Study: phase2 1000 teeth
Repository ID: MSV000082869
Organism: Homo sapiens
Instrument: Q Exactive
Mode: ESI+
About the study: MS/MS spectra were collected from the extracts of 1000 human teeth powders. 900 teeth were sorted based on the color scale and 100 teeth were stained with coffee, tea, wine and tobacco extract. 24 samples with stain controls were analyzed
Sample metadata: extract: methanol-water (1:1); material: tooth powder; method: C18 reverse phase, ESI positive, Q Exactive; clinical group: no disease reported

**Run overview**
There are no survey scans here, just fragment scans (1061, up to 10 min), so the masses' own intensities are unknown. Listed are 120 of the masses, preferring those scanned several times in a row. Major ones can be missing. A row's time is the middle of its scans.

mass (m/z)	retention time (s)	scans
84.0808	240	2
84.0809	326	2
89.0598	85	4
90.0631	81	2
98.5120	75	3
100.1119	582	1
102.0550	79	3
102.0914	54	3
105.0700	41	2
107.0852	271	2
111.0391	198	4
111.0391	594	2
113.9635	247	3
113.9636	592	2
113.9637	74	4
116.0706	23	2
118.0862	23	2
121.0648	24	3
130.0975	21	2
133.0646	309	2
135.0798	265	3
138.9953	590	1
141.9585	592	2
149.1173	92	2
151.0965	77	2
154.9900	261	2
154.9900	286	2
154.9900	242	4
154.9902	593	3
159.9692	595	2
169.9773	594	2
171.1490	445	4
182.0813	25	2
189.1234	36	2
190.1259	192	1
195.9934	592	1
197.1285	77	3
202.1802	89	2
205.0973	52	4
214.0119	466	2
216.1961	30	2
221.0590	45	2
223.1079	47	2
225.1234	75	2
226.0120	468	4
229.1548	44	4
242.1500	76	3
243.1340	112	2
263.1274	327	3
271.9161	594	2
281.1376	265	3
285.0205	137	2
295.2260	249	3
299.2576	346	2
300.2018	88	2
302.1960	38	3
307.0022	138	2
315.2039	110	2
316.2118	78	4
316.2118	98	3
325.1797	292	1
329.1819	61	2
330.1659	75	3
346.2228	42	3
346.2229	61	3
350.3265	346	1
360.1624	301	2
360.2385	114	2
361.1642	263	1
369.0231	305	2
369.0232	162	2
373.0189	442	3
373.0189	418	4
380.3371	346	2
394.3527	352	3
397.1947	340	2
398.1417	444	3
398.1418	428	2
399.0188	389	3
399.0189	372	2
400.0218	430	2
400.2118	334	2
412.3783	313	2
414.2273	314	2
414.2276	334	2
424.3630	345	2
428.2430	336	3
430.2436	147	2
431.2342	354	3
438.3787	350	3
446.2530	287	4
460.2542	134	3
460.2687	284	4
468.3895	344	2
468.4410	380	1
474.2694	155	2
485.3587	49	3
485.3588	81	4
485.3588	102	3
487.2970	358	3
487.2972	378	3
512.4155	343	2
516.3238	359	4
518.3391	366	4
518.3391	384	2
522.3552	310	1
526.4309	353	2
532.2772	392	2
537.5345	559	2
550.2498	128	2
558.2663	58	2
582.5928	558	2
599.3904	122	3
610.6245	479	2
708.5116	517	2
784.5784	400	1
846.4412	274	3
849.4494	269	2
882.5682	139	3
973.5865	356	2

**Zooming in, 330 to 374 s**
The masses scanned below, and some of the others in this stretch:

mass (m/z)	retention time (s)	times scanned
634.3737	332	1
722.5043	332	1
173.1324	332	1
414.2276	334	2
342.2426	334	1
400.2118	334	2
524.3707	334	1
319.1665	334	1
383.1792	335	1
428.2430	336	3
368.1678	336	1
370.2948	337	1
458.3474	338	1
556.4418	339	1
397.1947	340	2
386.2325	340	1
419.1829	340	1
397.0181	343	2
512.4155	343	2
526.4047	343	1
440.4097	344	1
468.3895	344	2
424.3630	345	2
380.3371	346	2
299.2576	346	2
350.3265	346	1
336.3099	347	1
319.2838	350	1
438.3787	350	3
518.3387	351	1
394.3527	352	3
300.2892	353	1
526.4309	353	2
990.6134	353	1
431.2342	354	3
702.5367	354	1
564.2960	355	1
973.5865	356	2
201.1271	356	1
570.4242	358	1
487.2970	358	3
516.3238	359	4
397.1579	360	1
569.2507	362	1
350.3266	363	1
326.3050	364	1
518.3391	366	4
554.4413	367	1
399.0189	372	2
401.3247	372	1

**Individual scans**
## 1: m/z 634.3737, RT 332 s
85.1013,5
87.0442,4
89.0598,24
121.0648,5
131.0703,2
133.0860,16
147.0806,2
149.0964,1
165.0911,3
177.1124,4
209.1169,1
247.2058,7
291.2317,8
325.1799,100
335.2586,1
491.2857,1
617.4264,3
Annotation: Fragments with one fitting formula: 133.0860 C6H13O3+, 89.0598 C4H9O2+, 85.1013 C6H13+.

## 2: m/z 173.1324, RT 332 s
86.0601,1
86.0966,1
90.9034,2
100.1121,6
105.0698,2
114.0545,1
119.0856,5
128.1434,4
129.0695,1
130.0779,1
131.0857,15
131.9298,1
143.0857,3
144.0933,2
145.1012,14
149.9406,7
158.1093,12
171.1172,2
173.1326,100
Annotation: Composition C13H17+; not identified further. (p = 1.00).
Peaks: 105.0698 C8H9+ (C5H8 lost); 119.0856 C9H11+ (C4H6 lost); 131.0857 C10H11+ (C3H6 lost); 143.0857 C11H11+ (C2H6 lost); 144.0933 C11H12+•; 145.1012 C11H13+ (C2H4 lost); 158.1093 C12H14+•; 173.1326 C13H17+ (precursor)

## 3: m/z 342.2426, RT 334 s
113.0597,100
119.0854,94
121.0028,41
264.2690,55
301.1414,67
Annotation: Composition C22H32NO2+; not identified further. (p = 0.92).
Peaks: 113.0597 C6H9O2+; 119.0854 C9H11+

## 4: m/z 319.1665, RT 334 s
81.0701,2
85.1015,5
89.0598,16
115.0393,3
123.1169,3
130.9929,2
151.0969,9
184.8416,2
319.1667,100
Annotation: Composition C20H24NaO2+; not identified further. This ion alone may not settle the call. (p = 0.93).
Peaks: 81.0701 C6H9+; 85.1015 C6H13+; 123.1169 C9H15+; 319.1667 C20H24NaO2+ (precursor)

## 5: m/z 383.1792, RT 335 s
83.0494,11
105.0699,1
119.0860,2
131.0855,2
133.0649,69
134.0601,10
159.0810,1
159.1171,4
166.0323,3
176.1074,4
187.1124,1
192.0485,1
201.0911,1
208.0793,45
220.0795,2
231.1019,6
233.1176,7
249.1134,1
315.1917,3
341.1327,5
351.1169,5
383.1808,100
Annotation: Ion formula probably C22H27N2O2S+. A better scan would help confirm this. (p = 0.68).
Peaks: 83.0494 C5H7O+; 133.0649 C9H9O+; 134.0601 C8H8NO+; 159.1171 C12H15+; 176.1074 C11H14NO+; 208.0793 C11H14NOS+; 341.1327 C19H21N2O2S+ (C3H6 lost); 383.1808 C22H27N2O2S+ (precursor)

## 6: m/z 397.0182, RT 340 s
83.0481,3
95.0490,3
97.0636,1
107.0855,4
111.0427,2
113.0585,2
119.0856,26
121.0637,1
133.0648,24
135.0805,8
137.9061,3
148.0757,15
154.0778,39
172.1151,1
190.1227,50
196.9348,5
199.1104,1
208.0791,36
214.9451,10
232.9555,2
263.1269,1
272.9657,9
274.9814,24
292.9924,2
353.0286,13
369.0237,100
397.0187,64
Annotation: Mass differences fit CO to 369.0237, CO2 to 353.0286. Fragments with one fitting formula: 135.0805 C9H11O+, 119.0856 C9H11+.

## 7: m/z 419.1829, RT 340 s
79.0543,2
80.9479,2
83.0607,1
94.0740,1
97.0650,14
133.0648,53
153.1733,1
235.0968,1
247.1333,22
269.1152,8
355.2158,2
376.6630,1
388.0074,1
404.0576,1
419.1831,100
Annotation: Ion formula probably C24H28NaO5+. (p = 0.67).
Peaks: 97.0650 C6H9O+; 133.0648 C9H9O+; 247.1333 C15H19O3+; 269.1152 C15H18NaO3+; 419.1831 C24H28NaO5+ (precursor)

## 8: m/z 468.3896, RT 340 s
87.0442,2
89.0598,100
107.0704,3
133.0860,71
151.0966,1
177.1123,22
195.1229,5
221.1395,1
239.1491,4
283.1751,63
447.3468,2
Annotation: Likely formula C24H50O7 ([M+NH4]+, ion C24H54NO7+). (p = 0.84). Class: Organooxygen compounds.
Chance of each structure for C24H50O7 [M+NH4]+: Hexaethylene glycol monododecyl ether, CCCCCCCCCCCCOCCOCCOCCOCCOCCOCCO 0.38; CCCCCCCCCCC(C)OCCOCCOCCOCCOCCOCCO (in silico) 0.05; not listed 0.57
Peaks: 195.1229 C8H19O5+; 239.1491 C10H23O6+; 283.1751 C12H27O7+

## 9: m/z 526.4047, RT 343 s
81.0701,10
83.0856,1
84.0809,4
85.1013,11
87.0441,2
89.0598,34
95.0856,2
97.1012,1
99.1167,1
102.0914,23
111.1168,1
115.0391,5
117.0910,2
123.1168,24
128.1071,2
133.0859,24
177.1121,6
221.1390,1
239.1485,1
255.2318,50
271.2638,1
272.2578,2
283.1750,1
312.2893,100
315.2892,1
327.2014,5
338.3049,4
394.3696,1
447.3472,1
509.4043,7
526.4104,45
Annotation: Fragments with one fitting formula: 133.0859 C6H13O3+, 123.1168 C9H15+, 115.0391 C5H7O3+, 102.0914 C5H12NO+, 89.0598 C4H9O2+, 85.1013 C6H13+, 81.0701 C6H9+.

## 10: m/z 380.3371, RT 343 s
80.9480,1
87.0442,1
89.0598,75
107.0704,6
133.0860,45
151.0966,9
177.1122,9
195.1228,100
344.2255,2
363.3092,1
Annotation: [M+NH4]+ of C20H42O5; a weak lead is 3,6,9,12-Tetraoxatetracosan-1-ol, CCCCCCCCCCCCOCCOCCOCCOCCO or something close to it. (p = 0.69). Class: Organooxygen compounds.
Peaks: 107.0704 C4H11O3+; 151.0966 C6H15O4+; 195.1228 C8H19O5+

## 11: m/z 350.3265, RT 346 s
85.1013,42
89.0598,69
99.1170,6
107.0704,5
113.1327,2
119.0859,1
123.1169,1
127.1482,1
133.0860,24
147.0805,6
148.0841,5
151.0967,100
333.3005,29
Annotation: [M+NH4]+ of C19H40O4; a weak lead is 2-[2-(2-tridecoxyethoxy)ethoxy]ethanol, CCCCCCCCCCCCCOCCOCCOCCO or something close to it. (p = 0.57). Class: Organooxygen compounds.
Peaks: 85.1013 C6H13+; 99.1170 C7H15+; 107.0704 C4H11O3+; 151.0967 C6H15O4+; 333.3005 C19H41O4+ (NH3 lost)

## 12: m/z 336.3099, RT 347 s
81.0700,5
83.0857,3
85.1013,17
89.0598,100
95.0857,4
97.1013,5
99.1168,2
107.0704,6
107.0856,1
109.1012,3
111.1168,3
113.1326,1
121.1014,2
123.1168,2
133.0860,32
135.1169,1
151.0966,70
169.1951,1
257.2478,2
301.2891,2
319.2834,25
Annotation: Likely Triethylene Glycol Monododecyl Ether, CCCCCCCCCCCCOCCOCCOCCO or a close isomer (C18H38O4, [M+NH4]+). (p = 0.72). Class: Organooxygen compounds.
Peaks: 81.0700 C6H9+; 85.1013 C6H13+; 95.0857 C7H11+; 97.1013 C7H13+; 107.0704 C4H11O3+; 151.0966 C6H15O4+; 319.2834 C18H39O4+ (NH3 lost)

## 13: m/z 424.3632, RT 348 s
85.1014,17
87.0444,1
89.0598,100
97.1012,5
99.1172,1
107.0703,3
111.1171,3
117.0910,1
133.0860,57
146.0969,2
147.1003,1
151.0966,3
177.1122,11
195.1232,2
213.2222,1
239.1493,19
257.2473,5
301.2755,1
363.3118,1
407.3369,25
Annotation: Likely Laureth-5, CCCCCCCCCCCCOCCOCCOCCOCCOCCO or a close isomer (C22H46O6, [M+NH4]+). (p = 0.82). Class: Organooxygen compounds.
Peaks: 85.1014 C6H13+; 97.1012 C7H13+; 239.1493 C10H23O6+; 407.3369 C22H47O6+ (NH3 lost)

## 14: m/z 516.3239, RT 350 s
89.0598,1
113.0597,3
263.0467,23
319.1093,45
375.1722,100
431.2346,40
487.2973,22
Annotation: Ion formula probably C32H42N3O3+. A better scan would help confirm this.

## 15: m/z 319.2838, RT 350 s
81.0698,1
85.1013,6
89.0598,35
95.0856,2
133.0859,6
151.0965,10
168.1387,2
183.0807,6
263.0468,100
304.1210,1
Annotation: Elutes with scan 12, and together they fit one molecule, C18H38O4, as [M+NH4]+ there and [M+H]+ here. So this ion is probably C18H39O4+.

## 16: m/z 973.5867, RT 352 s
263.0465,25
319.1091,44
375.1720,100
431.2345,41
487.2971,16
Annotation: Ion formula probably C58H87O8P2+. (p = 0.83).
Peaks: 263.0465 C13H12O4P+; 319.1091 C17H20O4P+; 375.1720 C21H28O4P+; 431.2345 C25H36O4P+

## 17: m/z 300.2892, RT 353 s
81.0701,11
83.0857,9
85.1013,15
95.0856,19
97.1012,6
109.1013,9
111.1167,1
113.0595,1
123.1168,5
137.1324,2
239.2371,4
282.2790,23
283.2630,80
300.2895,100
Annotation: Likely Palmitoylethanolamide, CCCCCCCCCCCCCCCC(=O)NCCO or a close isomer (C18H37NO2, [M+H]+). (p = 0.76). Class: Organonitrogen compounds.
Peaks: 81.0701 C6H9+; 83.0857 C6H11+; 85.1013 C6H13+; 95.0856 C7H11+; 97.1012 C7H13+; 109.1013 C8H13+; 123.1168 C9H15+; 239.2371 C16H31O+ (C2H7NO lost); 282.2790 C18H36NO+ (H2O lost); 283.2630 C18H35O2+ (NH3 lost); 300.2895 C18H38NO2+ (precursor)

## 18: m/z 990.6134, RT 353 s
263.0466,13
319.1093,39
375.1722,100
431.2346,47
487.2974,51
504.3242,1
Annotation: Ion formula probably C58H90NO8P2+. This ion alone may not settle the call. (p = 0.71).
Peaks: 263.0466 C13H12O4P+; 319.1093 C17H20O4P+; 375.1722 C21H28O4P+; 431.2346 C25H36O4P+

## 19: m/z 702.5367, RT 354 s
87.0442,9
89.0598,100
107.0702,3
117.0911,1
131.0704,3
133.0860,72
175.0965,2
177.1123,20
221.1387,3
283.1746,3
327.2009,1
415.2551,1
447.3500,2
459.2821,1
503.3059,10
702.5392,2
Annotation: Ion formula probably C35H76NO12+. (p = 0.58).
Chance of each structure for C35H72O12 [M+NH4]+: CCCCCCCCCCCCCOCCOCCOCCOCCOCCOCCOCCOCCOCCOCCOCCO 0.41; not listed 0.59
Peaks: 87.0442 C4H7O2+; 89.0598 C4H9O2+; 133.0860 C6H13O3+; 177.1123 C8H17O4+; 503.3059 C22H47O12+; 702.5392 C35H76NO12+ (precursor)

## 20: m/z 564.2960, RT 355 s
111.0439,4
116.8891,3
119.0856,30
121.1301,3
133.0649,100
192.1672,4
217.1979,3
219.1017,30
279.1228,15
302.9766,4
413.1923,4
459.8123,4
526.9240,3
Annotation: Ion formula probably C33H42NO7+. (p = 0.52).
Peaks: 111.0439 C6H7O2+; 119.0856 C9H11+; 133.0649 C9H9O+; 219.1017 C13H15O3+; 279.1228 C15H19O5+

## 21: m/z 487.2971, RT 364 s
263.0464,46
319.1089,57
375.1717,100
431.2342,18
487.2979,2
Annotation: [M+H]+ of C29H43O4P; best candidate, uncertain: CC(C)(C)c1cc2c(c(C(C)(C)C)c1)OP(=O)(O)Oc1c(cc(C(C)(C)C)cc1C(C)(C)C)C2. (p = 0.54). Class: Organic phosphoric acids and derivatives.
Chance of each structure for C29H43O4P [M+H]+: CC(C)(C)c1cc2c(c(C(C)(C)C)c1)OP(=O)(O)Oc1c(cc(C(C)(C)C)cc1C(C)(C)C)C2 0.54; CC(C)(C)c1ccc2c(C(C)(C)C)c1Cc1c(C(C)(C)C)ccc(c1C(C)(C)C)OP(=O)(O)O2 0.04; COP1(=O)Oc2c(cc(C(C)(C)C)cc2C(C)(C)C)-c2cc(C(C)(C)C)cc(C(C)(C)C)c2O1 0.04; CC(C)(C)c1cc2c(c(C(C)(C)C)c1)Cc1c(cc(C(C)(C)C)cc1C(C)(C)C)OP(=O)(O)O2 0.04; not listed 0.34
Peaks: 263.0464 C13H12O4P+; 319.1089 C17H20O4P+; 375.1717 C21H28O4P+; 431.2342 C25H36O4P+ (C4H8 lost); 487.2979 C29H44O4P+ (precursor)

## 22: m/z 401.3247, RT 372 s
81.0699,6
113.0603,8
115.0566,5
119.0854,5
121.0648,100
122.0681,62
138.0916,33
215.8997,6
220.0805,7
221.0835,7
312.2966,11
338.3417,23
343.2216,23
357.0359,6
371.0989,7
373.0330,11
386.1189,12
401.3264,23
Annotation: Fragments with one fitting formula: 138.0916 C8H12NO+, 121.0648 C8H9O+, 119.0854 C9H11+, 113.0603 C6H9O2+, 81.0699 C6H9+.

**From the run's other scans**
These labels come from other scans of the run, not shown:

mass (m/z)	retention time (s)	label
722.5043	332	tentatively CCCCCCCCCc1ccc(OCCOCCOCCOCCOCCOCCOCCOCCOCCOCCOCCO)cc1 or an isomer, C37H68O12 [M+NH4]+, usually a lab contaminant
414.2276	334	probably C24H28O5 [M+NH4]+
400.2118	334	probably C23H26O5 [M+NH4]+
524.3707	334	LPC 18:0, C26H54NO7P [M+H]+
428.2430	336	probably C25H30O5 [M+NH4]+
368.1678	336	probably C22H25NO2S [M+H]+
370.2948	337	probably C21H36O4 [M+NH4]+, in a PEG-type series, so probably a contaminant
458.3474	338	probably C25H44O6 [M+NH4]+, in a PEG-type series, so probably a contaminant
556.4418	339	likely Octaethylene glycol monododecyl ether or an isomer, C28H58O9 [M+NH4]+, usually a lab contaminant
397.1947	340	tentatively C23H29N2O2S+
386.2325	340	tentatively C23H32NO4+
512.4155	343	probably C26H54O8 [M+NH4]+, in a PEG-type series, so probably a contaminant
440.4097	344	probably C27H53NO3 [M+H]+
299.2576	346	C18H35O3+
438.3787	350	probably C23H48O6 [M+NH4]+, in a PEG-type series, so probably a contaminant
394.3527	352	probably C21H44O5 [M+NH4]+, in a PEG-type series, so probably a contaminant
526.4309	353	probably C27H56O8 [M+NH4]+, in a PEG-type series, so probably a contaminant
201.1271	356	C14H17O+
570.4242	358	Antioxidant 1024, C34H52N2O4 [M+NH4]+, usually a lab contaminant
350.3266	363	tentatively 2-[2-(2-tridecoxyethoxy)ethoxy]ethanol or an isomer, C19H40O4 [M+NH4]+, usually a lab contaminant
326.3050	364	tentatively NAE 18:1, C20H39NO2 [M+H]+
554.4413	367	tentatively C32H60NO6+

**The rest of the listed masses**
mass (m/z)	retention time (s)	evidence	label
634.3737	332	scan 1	unknown
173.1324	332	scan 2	C13H17+
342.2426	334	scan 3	C22H32NO2+
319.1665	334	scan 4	probably C20H24NaO2+
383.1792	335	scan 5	tentatively C22H27N2O2S+
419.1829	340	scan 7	tentatively C24H28NaO5+
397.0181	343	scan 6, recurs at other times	unknown (perhaps background, or a peak's tail)
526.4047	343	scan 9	unknown
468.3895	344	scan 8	probably C24H50O7 [M+NH4]+, in a PEG-type series, so probably a contaminant
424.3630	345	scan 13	likely Laureth-5 or an isomer, C22H46O6 [M+NH4]+, usually a lab contaminant
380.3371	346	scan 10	tentatively 3,6,9,12-Tetraoxatetracosan-1-ol or an isomer, C20H42O5 [M+NH4]+, usually a lab contaminant
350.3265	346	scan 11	tentatively 2-[2-(2-tridecoxyethoxy)ethoxy]ethanol or an isomer, C19H40O4 [M+NH4]+, usually a lab contaminant
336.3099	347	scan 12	likely Triethylene Glycol Monododecyl Ether or an isomer, C18H38O4 [M+NH4]+, usually a lab contaminant
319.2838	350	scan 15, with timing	probably [M+H]+ of the molecule that gives 336.3099 (likely Triethylene Glycol Monododecyl Ether or an isomer), usually a lab contaminant
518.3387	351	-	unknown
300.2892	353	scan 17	likely Palmitoylethanolamide or an isomer, C18H37NO2 [M+H]+
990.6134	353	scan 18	tentatively C58H90NO8P2+
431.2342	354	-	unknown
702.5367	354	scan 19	tentatively C35H76NO12+
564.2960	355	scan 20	tentatively C33H42NO7+
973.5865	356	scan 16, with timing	probably [2M+H]+ of the molecule that gives 487.2970 (C29H43O4P), usually a lab contaminant
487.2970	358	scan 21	tentatively CC(C)(C)c1cc2c(c(C(C)(C)C)c1)OP(=O)(O)Oc1c(cc(C(C)(C)C)cc1C(C)(C)C)C2, C29H43O4P [M+H]+, usually a lab contaminant
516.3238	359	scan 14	tentatively C32H42N3O3+
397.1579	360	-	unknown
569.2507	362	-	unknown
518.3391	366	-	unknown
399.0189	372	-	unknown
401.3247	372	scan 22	unknown

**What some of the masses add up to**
- At 347 s, 2 masses probably come from one molecule, likely Triethylene Glycol Monododecyl Ether or an isomer (C18H38O4), usually a lab contaminant: 336.3099 [M+NH4]+ and 319.2838 [M+H]+.
- At 358 s, 2 masses probably come from one molecule, tentatively CC(C)(C)c1cc2c(c(C(C)(C)C)c1)OP(=O)(O)Oc1c(cc(C(C)(C)C)cc1C(C)(C)C)C2 (C29H43O4P), usually a lab contaminant: 487.2970 [M+H]+ and 973.5865 [2M+H]+.